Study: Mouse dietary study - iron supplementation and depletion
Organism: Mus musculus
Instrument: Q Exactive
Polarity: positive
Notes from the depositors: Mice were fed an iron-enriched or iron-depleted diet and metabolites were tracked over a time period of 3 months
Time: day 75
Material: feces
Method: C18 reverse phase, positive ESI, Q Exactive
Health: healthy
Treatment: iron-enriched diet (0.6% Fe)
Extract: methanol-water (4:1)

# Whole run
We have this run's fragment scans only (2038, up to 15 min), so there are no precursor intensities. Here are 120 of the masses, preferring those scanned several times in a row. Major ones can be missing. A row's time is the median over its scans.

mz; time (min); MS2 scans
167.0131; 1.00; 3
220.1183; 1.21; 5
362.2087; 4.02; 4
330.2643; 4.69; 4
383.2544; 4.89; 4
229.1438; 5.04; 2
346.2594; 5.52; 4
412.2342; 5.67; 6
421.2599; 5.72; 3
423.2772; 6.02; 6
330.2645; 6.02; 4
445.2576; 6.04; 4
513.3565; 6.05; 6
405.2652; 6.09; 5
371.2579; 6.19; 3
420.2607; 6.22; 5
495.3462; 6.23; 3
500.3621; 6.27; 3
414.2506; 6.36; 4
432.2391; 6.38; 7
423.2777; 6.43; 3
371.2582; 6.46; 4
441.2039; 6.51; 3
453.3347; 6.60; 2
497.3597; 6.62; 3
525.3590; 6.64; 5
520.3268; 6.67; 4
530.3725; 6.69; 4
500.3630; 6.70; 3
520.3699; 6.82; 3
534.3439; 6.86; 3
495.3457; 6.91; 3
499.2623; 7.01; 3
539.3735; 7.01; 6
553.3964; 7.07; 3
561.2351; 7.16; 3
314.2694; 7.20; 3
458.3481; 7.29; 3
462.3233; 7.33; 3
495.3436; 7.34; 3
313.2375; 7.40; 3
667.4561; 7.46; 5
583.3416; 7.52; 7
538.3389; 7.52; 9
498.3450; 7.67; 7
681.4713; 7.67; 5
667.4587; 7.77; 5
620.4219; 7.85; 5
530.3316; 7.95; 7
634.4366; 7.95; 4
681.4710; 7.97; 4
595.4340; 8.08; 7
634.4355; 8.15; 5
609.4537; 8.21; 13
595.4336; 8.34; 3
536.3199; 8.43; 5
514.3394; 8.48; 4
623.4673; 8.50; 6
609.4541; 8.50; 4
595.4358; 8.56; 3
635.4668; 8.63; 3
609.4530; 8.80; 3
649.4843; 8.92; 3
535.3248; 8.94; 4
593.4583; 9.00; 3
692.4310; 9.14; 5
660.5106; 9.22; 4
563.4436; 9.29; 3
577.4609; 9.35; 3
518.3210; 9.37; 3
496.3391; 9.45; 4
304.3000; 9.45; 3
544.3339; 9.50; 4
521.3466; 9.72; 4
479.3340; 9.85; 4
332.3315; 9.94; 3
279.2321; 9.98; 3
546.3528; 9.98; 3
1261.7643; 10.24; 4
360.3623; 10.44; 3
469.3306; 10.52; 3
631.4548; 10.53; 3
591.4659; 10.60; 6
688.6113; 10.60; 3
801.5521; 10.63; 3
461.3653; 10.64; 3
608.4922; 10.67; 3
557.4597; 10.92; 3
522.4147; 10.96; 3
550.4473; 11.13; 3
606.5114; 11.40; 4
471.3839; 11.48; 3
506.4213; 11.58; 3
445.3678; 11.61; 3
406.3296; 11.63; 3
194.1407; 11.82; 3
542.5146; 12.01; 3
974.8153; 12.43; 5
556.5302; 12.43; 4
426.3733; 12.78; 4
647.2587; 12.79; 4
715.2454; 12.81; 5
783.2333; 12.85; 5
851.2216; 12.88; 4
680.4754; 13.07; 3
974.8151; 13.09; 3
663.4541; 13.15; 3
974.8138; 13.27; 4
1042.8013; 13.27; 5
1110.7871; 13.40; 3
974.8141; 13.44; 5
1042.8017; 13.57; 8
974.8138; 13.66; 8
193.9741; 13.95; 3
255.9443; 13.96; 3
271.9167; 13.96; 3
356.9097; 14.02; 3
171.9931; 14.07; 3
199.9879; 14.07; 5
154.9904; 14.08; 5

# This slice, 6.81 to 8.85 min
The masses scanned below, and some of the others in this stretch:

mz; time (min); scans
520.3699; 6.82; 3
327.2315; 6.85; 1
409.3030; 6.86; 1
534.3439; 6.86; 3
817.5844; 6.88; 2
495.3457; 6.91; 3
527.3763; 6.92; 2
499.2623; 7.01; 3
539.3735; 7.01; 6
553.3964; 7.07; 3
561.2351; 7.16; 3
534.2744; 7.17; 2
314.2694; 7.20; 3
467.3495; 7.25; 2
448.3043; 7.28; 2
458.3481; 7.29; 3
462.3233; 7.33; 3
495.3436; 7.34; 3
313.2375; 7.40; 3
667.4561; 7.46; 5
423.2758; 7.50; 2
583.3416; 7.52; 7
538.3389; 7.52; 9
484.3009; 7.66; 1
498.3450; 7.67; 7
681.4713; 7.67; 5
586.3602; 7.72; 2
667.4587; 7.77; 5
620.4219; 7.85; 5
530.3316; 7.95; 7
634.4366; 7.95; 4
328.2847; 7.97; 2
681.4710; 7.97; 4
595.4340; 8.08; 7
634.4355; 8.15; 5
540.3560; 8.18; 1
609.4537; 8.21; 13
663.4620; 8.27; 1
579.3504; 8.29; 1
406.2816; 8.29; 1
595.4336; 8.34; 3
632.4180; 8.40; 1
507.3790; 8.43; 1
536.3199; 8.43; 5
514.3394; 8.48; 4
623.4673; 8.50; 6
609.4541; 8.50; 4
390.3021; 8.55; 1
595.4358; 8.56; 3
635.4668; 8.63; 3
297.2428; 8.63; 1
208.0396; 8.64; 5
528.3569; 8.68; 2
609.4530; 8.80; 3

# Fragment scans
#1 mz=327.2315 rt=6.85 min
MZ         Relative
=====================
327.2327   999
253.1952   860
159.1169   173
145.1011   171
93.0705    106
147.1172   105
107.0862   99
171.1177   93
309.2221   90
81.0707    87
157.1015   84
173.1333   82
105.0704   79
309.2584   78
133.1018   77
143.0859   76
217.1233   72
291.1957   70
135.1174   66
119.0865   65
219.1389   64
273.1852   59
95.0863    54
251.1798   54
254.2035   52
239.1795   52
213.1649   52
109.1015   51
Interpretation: The ion is C22H31O2+.

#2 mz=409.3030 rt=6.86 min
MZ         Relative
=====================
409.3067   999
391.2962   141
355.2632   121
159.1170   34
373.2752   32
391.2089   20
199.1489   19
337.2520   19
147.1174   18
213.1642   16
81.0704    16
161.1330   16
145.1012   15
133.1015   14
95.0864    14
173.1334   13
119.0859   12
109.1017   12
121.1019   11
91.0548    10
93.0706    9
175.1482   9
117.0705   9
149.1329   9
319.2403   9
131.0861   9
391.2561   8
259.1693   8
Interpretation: Low-mass fragments fit 161.1330 C12H17+, 159.1170 C12H15+, 147.1174 C11H15+, 145.1012 C11H13+, 81.0704 C6H9+.

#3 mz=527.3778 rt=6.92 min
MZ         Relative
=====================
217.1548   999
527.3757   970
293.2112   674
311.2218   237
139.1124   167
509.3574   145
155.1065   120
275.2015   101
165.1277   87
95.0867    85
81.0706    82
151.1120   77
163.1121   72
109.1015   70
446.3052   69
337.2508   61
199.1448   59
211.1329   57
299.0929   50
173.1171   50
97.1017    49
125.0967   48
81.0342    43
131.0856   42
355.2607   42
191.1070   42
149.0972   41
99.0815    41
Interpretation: Low-mass fragments fit 139.1124 C9H15O+, 109.1015 C8H13+, 95.0867 C7H11+, 81.0706 C6H9+.

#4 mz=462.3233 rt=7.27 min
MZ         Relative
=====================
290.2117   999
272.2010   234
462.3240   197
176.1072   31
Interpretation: Tentative composition C27H44NO5+.

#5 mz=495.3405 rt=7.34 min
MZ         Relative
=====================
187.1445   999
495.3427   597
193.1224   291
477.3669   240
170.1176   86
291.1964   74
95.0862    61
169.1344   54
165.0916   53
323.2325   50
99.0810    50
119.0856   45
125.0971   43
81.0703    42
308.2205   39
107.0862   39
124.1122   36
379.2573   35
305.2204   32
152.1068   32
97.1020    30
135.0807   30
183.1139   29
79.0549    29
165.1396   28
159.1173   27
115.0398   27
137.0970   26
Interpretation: Low-mass fragments fit 169.1344 C9H17N2O+, 95.0862 C7H11+.

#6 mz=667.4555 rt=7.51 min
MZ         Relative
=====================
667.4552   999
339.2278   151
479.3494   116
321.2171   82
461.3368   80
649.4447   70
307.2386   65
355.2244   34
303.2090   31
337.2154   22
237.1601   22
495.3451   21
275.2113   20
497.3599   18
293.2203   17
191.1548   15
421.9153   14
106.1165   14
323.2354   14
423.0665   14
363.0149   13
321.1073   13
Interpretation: Precursor loses H2O to 649.4447. Formula candidates: C36H63N2O9+ 0.33.

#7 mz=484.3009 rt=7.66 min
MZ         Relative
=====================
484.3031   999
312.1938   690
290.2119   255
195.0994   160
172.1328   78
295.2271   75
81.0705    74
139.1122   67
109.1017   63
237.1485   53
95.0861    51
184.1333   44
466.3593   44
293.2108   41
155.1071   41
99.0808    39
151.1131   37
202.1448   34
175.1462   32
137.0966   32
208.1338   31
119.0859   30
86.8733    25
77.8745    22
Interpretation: Low-mass fragments fit 151.1131 C10H15O+, 109.1017 C8H13+, 99.0808 C6H11O+, 95.0861 C7H11+, 81.0705 C6H9+.

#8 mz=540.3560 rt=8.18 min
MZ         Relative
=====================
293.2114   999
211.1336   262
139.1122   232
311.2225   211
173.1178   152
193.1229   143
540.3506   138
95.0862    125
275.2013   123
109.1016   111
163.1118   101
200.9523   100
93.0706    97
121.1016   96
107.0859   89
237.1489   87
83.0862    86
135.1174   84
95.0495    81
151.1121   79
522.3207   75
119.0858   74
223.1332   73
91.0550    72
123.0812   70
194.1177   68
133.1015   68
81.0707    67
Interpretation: Low-mass fragments fit 121.1016 C9H13+, 109.1016 C8H13+, 107.0859 C8H11+, 95.0862 C7H11+, 93.0706 C7H9+. Formula candidates: C29H50NO8+ 0.22.

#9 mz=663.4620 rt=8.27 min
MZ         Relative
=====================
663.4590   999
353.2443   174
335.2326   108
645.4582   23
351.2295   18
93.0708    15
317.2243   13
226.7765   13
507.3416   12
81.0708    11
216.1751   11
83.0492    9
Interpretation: Low-mass fragments fit 93.0708 C7H9+, 81.0708 C6H9+.

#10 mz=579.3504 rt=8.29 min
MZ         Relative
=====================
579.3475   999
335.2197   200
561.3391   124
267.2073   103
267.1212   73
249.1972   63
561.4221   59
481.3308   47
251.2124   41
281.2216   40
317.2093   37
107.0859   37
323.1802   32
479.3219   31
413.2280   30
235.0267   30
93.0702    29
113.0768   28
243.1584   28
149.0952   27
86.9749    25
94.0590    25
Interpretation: Low-mass fragments fit 107.0859 C8H11+, 93.0702 C7H9+.

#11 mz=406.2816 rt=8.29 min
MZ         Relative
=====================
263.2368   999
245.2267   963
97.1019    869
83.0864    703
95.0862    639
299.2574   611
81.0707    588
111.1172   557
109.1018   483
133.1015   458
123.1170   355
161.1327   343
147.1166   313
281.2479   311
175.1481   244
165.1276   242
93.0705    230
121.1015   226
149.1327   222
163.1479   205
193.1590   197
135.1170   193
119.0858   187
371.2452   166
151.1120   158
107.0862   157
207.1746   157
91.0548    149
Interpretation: Precursor loses H2O + NH3 to 371.2452. Low-mass fragments fit 111.1172 C8H15+, 97.1019 C7H13+, 95.0862 C7H11+, 83.0864 C6H11+, 81.0707 C6H9+. Formula candidates: C20H40NO7+ 0.41.

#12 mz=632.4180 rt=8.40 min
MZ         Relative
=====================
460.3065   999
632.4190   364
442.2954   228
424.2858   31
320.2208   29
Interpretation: Formula candidates: C33H62NO8S+ 0.22.

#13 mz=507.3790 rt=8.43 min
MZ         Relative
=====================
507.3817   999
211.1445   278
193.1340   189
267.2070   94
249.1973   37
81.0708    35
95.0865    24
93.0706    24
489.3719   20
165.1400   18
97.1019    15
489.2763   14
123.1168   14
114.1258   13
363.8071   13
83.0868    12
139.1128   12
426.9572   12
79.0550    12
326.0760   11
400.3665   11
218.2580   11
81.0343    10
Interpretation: Formula candidates: C29H51N2O5+ 0.74. The first would be C29H50N2O5 as [M+H]+. If C29H51N2O5+: assigned product ions: 267.2070 C15H27N2O2+, 211.1445 C11H19N2O2+, 193.1340 C11H17N2O+.

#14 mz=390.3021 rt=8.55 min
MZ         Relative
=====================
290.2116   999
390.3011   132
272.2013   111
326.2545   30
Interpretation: Tentative composition C24H40NO3+.

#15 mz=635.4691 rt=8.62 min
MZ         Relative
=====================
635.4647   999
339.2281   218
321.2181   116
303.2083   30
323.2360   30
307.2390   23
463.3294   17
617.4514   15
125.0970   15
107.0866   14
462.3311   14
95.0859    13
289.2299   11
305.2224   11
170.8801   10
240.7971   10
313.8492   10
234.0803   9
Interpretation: Low-mass fragments fit 125.0970 C8H13O+, 107.0866 C8H11+, 95.0859 C7H11+.

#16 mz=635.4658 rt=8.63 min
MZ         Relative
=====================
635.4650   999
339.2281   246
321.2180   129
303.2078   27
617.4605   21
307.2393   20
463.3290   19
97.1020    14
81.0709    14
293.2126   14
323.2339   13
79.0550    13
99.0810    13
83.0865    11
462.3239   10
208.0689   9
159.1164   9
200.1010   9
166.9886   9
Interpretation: Low-mass fragments fit 99.0810 C6H11O+, 97.1020 C7H13+, 81.0709 C6H9+, 79.0550 C6H7+.

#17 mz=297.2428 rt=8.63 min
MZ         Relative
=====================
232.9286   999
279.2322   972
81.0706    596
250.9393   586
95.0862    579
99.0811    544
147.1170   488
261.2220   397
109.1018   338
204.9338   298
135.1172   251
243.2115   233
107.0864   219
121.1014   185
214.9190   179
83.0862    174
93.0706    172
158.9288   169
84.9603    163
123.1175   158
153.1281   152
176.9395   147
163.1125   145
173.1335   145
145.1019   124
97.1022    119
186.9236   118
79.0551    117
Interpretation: Precursor loses H2O to 279.2322, 2 H2O to 261.2220, 3 H2O to 243.2115. The ion is C18H33O3+.

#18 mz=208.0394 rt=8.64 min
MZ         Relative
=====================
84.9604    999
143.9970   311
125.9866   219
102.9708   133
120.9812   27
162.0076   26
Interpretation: Probably not a sample metabolite as such: calcium adduct ion, CaC7H10N3O2+.

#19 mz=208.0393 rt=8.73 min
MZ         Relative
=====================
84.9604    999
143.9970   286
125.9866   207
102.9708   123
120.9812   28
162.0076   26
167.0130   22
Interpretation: Probably not a sample metabolite as such: calcium adduct ion, CaC7H10N3O2+.

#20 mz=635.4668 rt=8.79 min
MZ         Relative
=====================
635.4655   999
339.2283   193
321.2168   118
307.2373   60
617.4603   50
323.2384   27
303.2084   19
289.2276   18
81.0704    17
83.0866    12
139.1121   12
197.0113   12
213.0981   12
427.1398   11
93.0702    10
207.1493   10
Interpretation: Low-mass fragments fit 93.0702 C7H9+, 83.0866 C6H11+, 81.0704 C6H9+.

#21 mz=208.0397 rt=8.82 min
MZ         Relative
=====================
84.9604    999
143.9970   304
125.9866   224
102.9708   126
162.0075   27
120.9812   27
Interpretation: Probably not a sample metabolite as such: calcium adduct ion, CaC7H10N3O2+.

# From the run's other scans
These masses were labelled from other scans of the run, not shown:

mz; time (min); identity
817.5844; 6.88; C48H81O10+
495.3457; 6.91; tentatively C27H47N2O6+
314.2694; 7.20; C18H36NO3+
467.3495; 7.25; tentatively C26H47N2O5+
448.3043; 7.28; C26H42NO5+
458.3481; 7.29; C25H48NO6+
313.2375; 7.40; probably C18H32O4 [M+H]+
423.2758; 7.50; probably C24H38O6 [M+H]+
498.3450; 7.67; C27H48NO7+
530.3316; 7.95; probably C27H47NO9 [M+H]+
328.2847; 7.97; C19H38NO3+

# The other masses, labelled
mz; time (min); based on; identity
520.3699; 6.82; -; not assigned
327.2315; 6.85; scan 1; C22H31O2+
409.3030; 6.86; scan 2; not assigned
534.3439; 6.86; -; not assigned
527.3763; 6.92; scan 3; not assigned
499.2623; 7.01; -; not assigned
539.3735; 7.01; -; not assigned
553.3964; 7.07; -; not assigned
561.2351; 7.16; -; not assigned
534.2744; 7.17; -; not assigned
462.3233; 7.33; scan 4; tentatively C27H44NO5+
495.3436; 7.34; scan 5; not assigned
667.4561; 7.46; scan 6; not assigned
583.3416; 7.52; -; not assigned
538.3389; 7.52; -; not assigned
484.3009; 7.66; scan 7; not assigned
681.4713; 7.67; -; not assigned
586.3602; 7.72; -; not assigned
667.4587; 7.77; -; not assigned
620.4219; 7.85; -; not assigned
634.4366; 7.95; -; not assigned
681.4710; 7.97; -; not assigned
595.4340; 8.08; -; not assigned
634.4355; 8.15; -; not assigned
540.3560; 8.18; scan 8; not assigned
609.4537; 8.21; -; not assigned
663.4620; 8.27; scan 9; not assigned
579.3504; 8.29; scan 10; not assigned
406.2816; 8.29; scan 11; not assigned
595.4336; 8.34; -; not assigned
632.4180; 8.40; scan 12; not assigned
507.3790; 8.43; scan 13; not assigned
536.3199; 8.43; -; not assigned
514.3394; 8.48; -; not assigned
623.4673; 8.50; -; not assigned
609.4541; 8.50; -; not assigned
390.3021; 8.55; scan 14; tentatively C24H40NO3+
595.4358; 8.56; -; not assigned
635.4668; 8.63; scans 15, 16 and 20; not assigned
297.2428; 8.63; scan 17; C18H33O3+
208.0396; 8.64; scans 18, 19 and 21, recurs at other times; probably a calcium adduct ion (perhaps background, or a peak's tail)
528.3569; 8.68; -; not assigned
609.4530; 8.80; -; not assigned